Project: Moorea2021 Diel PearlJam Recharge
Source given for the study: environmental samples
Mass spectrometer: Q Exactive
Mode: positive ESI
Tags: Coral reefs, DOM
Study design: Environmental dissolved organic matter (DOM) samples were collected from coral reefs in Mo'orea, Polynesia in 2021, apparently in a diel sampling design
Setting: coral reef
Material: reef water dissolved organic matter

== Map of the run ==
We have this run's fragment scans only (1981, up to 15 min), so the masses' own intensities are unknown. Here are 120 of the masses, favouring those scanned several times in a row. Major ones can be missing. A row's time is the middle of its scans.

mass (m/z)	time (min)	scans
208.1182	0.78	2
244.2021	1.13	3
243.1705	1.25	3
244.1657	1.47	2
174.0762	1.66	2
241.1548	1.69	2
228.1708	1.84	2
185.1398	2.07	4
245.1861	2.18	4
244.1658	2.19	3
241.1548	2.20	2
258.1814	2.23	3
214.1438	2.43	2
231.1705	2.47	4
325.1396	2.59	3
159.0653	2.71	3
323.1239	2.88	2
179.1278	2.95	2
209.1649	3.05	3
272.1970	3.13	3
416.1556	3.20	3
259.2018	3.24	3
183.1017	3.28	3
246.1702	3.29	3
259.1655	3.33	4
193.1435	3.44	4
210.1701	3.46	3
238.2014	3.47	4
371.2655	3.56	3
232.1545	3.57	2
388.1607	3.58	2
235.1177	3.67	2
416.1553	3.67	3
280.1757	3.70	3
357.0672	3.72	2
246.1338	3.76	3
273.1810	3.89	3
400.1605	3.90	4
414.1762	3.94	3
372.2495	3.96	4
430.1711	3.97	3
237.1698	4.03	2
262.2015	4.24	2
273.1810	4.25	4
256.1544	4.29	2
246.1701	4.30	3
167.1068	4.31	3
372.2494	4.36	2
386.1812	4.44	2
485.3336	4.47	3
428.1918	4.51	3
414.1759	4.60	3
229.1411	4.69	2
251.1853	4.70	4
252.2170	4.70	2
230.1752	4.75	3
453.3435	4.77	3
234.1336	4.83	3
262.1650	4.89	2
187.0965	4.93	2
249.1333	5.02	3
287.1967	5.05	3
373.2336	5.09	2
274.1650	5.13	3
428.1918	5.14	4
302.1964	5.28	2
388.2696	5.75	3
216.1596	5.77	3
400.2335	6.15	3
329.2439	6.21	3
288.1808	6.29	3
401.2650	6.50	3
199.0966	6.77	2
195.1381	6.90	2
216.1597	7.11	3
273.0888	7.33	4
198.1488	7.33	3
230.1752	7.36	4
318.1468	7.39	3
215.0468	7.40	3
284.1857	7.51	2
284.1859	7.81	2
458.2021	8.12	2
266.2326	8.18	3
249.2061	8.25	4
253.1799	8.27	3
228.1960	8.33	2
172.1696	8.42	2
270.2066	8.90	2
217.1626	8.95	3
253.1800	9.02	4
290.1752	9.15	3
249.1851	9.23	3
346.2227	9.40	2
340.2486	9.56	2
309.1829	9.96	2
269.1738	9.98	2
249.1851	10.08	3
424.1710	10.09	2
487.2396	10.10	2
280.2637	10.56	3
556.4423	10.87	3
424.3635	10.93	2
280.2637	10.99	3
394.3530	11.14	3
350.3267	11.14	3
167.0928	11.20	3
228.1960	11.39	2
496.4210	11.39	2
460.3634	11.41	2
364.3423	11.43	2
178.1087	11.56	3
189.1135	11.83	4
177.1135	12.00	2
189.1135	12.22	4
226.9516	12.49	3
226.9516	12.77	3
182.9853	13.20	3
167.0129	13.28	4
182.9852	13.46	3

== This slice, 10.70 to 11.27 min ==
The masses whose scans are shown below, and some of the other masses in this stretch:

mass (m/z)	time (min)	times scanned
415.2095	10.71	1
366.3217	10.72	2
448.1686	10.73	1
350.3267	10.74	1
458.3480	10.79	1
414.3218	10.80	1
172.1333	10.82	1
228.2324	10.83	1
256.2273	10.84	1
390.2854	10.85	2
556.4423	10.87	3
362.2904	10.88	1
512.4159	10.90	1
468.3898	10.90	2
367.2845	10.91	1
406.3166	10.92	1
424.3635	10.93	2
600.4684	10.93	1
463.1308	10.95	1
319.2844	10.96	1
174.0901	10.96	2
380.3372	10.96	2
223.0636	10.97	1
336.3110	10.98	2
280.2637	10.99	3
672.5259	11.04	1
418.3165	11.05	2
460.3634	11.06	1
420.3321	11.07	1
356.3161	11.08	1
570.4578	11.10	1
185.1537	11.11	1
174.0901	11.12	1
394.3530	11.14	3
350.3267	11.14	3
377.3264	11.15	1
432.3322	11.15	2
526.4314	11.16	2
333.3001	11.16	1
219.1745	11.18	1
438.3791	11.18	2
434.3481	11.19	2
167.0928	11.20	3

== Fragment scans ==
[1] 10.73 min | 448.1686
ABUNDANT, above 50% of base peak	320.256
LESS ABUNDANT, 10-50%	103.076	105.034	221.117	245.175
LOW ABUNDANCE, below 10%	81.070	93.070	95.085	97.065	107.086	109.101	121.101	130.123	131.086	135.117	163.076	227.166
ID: Small ions: 135.117 C10H15+, 130.123 C7H16NO+, 109.101 C8H13+, 103.076 C5H11O2+, 95.085 C7H11+, 93.070 C7H9+, 81.070 C6H9+.

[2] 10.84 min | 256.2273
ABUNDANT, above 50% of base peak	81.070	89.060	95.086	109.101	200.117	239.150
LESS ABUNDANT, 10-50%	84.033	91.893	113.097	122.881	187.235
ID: The ion is C15H30NO2+. Estimated probability 0.97.
Assigned peaks:
81.070: C6H9+
95.086: C7H11+
109.101: C8H13+
113.097: C7H13O+

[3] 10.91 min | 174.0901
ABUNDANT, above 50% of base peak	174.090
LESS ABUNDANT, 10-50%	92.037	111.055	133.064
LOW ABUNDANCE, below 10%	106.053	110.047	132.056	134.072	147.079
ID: Neutral losses: HCN to 147.079. Small ions: 134.072 C7H8N3+, 132.056 C7H6N3+.

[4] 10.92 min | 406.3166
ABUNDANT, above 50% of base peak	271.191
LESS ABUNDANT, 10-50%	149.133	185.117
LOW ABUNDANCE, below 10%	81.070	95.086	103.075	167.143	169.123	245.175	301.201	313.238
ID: The ion is C21H44NO6+. This scan alone may not settle the call. Much of the strong signal is not assigned to this ion.

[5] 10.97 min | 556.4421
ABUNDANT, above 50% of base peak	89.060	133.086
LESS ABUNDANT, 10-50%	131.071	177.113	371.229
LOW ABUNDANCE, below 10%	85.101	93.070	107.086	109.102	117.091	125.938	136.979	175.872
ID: Likely Octaethylene glycol monododecyl ether, CCCCCCCCCCCCOCCOCCOCCOCCOCCOCCOCCOCCO or a close isomer (C28H58O9, [M+NH4]+). Estimated probability 0.73. Likely class: Organooxygen compounds.
Assigned peaks:
85.101: C6H13+
89.060: C4H9O2+
93.070: C7H9+
107.086: C8H11+
109.102: C8H13+
117.091: C6H13O2+
131.071: C6H11O3+
133.086: C6H13O3+
177.113: C8H17O4+
371.229: C16H35O9+

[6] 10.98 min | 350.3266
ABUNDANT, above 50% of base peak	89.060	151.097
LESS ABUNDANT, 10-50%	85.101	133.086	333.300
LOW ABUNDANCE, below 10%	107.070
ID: [M+NH4]+ of C19H40O4; a weak lead is 2-[2-(2-tridecoxyethoxy)ethoxy]ethanol, CCCCCCCCCCCCCOCCOCCOCCO or something close to it. Estimated probability 0.57. Likely class: Organooxygen compounds.
Assigned peaks:
85.101: C6H13+
107.070: C4H11O3+
151.097: C6H15O4+
333.300: C19H41O4+ loss of NH3

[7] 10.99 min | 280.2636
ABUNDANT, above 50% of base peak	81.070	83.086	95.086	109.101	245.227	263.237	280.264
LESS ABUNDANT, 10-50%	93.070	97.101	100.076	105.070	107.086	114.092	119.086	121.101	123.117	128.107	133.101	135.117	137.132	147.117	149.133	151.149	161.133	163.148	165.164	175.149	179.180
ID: Probably FA 18:2 amide, C18H33NO, as [M+H]+. Estimated probability 0.79.
Assigned peaks:
81.070: C6H9+
83.086: C6H11+
93.070: C7H9+
95.086: C7H11+
97.101: C7H13+
100.076: C5H10NO+
105.070: C8H9+
107.086: C8H11+
109.101: C8H13+
114.092: C6H12NO+
119.086: C9H11+
121.101: C9H13+
123.117: C9H15+
128.107: C7H14NO+
133.101: C10H13+
135.117: C10H15+
137.132: C10H17+
147.117: C11H15+
149.133: C11H17+
151.149: C11H19+
163.148: C12H19+
165.164: C12H21+
179.180: C13H23+
245.227: C18H29+ loss of H2O + NH3
263.237: C18H31O+ loss of NH3
280.264: C18H34NO+ (precursor)

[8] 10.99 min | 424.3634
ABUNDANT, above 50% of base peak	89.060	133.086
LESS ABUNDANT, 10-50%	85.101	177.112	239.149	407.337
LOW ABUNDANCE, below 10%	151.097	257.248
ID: Likely Laureth-5, CCCCCCCCCCCCOCCOCCOCCOCCOCCO or a close isomer (C22H46O6, [M+NH4]+). Estimated probability 0.82. Likely class: Organooxygen compounds.
Assigned peaks:
85.101: C6H13+
151.097: C6H15O4+
239.149: C10H23O6+
407.337: C22H47O6+ loss of NH3

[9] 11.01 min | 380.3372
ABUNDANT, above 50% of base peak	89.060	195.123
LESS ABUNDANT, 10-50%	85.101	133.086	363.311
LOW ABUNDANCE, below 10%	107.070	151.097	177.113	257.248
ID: Likely 3,6,9,12-Tetraoxatetracosan-1-ol, CCCCCCCCCCCCOCCOCCOCCOCCO or a close isomer (C20H42O5, [M+NH4]+). Estimated probability 0.83.
Assigned peaks:
85.101: C6H13+
107.070: C4H11O3+
151.097: C6H15O4+
195.123: C8H19O5+
363.311: C20H43O5+ loss of NH3

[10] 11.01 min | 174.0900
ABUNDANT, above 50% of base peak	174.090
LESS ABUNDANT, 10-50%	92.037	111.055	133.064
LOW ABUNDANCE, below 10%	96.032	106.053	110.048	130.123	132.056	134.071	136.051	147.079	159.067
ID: Neutral losses: HCN to 147.079. Small ions: 134.071 C7H8N3+, 132.056 C7H6N3+.

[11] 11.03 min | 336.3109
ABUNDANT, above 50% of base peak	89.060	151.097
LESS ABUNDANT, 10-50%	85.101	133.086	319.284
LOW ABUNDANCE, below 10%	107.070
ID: Likely Triethylene Glycol Monododecyl Ether, CCCCCCCCCCCCOCCOCCOCCO or a close isomer (C18H38O4, [M+NH4]+). Estimated probability 0.72. Likely class: Organooxygen compounds.
Assigned peaks:
85.101: C6H13+
107.070: C4H11O3+
151.097: C6H15O4+
319.284: C18H39O4+ loss of NH3

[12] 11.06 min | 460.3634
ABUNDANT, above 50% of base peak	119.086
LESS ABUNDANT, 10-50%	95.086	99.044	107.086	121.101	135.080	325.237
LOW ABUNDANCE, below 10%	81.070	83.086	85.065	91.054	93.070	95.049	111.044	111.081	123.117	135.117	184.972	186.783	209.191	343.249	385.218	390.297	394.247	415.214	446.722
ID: Best ion formula, uncertain: C25H50NO6+. This ion alone may not settle the call. Estimated probability 0.86.
Assigned peaks:
81.070: C6H9+
83.086: C6H11+
85.065: C5H9O+
91.054: C7H7+
93.070: C7H9+
95.049: C6H7O+
95.086: C7H11+
99.044: C5H7O2+
107.086: C8H11+
111.044: C6H7O2+
111.081: C7H11O+
119.086: C9H11+
121.101: C9H13+
123.117: C9H15+
135.080: C9H11O+
135.117: C10H15+
209.191: C14H25O+
343.249: C19H35O5+

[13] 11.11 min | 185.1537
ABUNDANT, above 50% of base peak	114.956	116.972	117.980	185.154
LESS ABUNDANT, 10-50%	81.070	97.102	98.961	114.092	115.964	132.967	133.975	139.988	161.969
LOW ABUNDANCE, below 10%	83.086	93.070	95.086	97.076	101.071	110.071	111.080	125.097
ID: Likely inorganic or metal-containing ion. Estimated probability 0.80.

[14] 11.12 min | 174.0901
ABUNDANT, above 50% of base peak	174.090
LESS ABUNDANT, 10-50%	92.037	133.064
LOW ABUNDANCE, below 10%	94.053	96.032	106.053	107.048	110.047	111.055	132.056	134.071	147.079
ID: Neutral losses: HCN to 147.079. Small ions: 134.071 C7H8N3+, 132.056 C7H6N3+.

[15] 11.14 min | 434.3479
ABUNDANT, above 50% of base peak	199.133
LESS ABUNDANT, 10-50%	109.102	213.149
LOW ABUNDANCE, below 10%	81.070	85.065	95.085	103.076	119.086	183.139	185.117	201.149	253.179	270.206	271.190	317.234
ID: Ion C23H48NO6+, likely [M+NH4]+ of C23H44O6; structure open. This scan alone may not settle the call. Estimated probability 0.70.
Assigned peaks:
81.070: C6H9+
85.065: C5H9O+
95.085: C7H11+
103.076: C5H11O2+
109.102: C8H13+
119.086: C9H11+
183.139: C11H19O2+
185.117: C10H17O3+
199.133: C11H19O3+
201.149: C11H21O3+
213.149: C12H21O3+

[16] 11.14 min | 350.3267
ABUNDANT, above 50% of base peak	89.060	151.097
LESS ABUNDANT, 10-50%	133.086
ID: [M+NH4]+ of C19H40O4; a weak lead is 2-[2-(2-tridecoxyethoxy)ethoxy]ethanol, CCCCCCCCCCCCCOCCOCCOCCO or something close to it. Estimated probability 0.50. Likely class: Organooxygen compounds.
Assigned peaks:
151.097: C6H15O4+

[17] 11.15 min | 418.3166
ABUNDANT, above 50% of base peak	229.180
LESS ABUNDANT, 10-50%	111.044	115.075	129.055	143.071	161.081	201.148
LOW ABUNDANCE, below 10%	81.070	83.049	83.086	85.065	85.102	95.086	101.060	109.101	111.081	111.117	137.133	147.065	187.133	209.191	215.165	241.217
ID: Ion C22H44NO6+, likely [M+NH4]+ of C22H40O6; structure open. Estimated probability 0.87. Likely class: Fatty Acyls.
Assigned peaks:
81.070: C6H9+
83.049: C5H7O+
83.086: C6H11+
85.065: C5H9O+
85.102: C6H13+
95.086: C7H11+
101.060: C5H9O2+
109.101: C8H13+
111.044: C6H7O2+
111.081: C7H11O+
111.117: C8H15+
115.075: C6H11O2+
129.055: C6H9O3+
137.133: C10H17+
143.071: C7H11O3+
147.065: C6H11O4+
161.081: C7H13O4+
187.133: C10H19O3+
201.148: C11H21O3+
209.191: C14H25O+
215.165: C12H23O3+
229.180: C13H25O3+
241.217: C15H29O2+

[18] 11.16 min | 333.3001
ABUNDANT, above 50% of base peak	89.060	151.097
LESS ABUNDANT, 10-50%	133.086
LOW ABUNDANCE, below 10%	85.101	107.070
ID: Elutes with scan 6, and the two masses fit one molecule, C19H40O4, as [M+NH4]+ there and [M+H]+ here. [M+H]+ of C19H40O4; a weak lead is 2-[2-(2-tridecoxyethoxy)ethoxy]ethanol, CCCCCCCCCCCCCOCCOCCOCCO or something close to it. Estimated probability 0.61. Likely class: Organooxygen compounds.
Assigned peaks:
85.101: C6H13+
107.070: C4H11O3+
151.097: C6H15O4+

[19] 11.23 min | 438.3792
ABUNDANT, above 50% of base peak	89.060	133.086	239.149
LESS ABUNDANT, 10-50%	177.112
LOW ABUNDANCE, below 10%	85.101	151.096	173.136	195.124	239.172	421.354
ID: Ion C23H52NO6+, likely [M+NH4]+ of C23H48O6; structure open. Estimated probability 0.88. Likely class: Organooxygen compounds.
Candidates for C23H48O6 [M+NH4]+, with the chance of each:
2-[2-[2-[2-(2-tridecoxyethoxy)ethoxy]ethoxy]ethoxy]ethanol, CCCCCCCCCCCCCOCCOCCOCCOCCOCCO: 20%
CCCCCCCCCCCC(C)OCCOCCOCCOCCOCCO (in silico): 11%
something else: 69%
Assigned peaks:
85.101: C6H13+
151.096: C6H15O4+
195.124: C8H19O5+
239.149: C10H23O6+

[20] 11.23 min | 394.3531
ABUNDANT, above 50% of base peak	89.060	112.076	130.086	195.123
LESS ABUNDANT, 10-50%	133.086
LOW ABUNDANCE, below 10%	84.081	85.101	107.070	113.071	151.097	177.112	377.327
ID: Best ion formula, uncertain: C21H48NO5+. Estimated probability 0.76.
Assigned peaks:
85.101: C6H13+
107.070: C4H11O3+
151.097: C6H15O4+
195.123: C8H19O5+
377.327: C21H45O5+ loss of NH3

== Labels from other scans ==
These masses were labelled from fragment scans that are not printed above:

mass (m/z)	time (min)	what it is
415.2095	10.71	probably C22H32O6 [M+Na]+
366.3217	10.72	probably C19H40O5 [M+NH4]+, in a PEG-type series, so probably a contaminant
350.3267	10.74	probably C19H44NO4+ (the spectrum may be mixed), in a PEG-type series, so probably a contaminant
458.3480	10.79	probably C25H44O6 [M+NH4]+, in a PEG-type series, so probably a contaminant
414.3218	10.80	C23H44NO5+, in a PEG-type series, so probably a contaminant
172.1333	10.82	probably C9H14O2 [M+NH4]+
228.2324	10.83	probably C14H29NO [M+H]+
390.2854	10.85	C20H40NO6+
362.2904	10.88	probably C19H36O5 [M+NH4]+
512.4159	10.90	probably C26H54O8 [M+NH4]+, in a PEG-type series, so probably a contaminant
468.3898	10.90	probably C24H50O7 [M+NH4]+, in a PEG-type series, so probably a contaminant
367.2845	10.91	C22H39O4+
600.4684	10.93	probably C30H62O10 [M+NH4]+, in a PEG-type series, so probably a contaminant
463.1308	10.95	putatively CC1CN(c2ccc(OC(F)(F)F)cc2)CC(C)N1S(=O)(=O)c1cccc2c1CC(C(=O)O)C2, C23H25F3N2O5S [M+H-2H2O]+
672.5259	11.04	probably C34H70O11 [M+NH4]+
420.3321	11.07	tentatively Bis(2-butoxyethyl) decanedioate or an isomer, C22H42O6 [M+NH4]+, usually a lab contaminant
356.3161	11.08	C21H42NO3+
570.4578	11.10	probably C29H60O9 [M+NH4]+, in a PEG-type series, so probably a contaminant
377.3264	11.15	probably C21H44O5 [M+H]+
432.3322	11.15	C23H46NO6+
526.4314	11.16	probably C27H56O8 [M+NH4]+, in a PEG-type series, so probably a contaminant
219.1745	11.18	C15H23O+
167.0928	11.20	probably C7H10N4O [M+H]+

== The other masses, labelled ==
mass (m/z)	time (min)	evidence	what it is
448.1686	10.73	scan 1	unassigned
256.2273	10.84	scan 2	C15H30NO2+
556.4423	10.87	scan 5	likely Octaethylene glycol monododecyl ether or an isomer, C28H58O9 [M+NH4]+, usually a lab contaminant
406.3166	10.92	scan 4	probably C21H44NO6+ (the spectrum may be mixed)
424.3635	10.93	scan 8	likely Laureth-5 or an isomer, C22H46O6 [M+NH4]+, usually a lab contaminant
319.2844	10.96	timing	probably [M+H]+ of the molecule that gives 336.3110 (likely Triethylene Glycol Monododecyl Ether or an isomer), usually a lab contaminant
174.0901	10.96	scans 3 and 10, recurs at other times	unassigned (perhaps background, or a peak's tail)
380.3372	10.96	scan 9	likely 3,6,9,12-Tetraoxatetracosan-1-ol or an isomer, C20H42O5 [M+NH4]+, usually a lab contaminant
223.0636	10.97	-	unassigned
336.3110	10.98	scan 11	likely Triethylene Glycol Monododecyl Ether or an isomer, C18H38O4 [M+NH4]+, usually a lab contaminant
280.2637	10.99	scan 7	likely FA 18:2 amide, C18H33NO [M+H]+
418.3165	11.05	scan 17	probably C22H40O6 [M+NH4]+
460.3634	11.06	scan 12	tentatively C25H50NO6+
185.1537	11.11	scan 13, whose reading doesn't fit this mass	unassigned
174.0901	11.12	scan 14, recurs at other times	unassigned (perhaps background, or a peak's tail)
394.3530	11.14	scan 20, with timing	probably [M+NH4]+ of the molecule that gives 377.3264 (C21H44O5)
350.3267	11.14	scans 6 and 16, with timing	probably [M+NH4]+ of the molecule that gives 333.3001 (tentatively 2-[2-(2-tridecoxyethoxy)ethoxy]ethanol or an isomer), usually a lab contaminant
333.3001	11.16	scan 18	tentatively 2-[2-(2-tridecoxyethoxy)ethoxy]ethanol or an isomer, C19H40O4 [M+H]+, usually a lab contaminant
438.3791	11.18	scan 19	probably C23H48O6 [M+NH4]+, in a PEG-type series, so probably a contaminant
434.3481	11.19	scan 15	probably C23H44O6 [M+NH4]+

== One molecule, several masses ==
- At 10.98 min, 2 masses probably come from one molecule, likely Triethylene Glycol Monododecyl Ether or an isomer (C18H38O4), usually a lab contaminant: 336.3110 [M+NH4]+ and 319.2844 [M+H]+.
- At 11.15 min, 2 masses probably come from one molecule, C21H44O5: 377.3264 [M+H]+ and 394.3530 [M+NH4]+.
- At 11.16 min, 2 masses probably come from one molecule, tentatively 2-[2-(2-tridecoxyethoxy)ethoxy]ethanol or an isomer (C19H40O4), usually a lab contaminant: 333.3001 [M+H]+ and 350.3267 [M+NH4]+.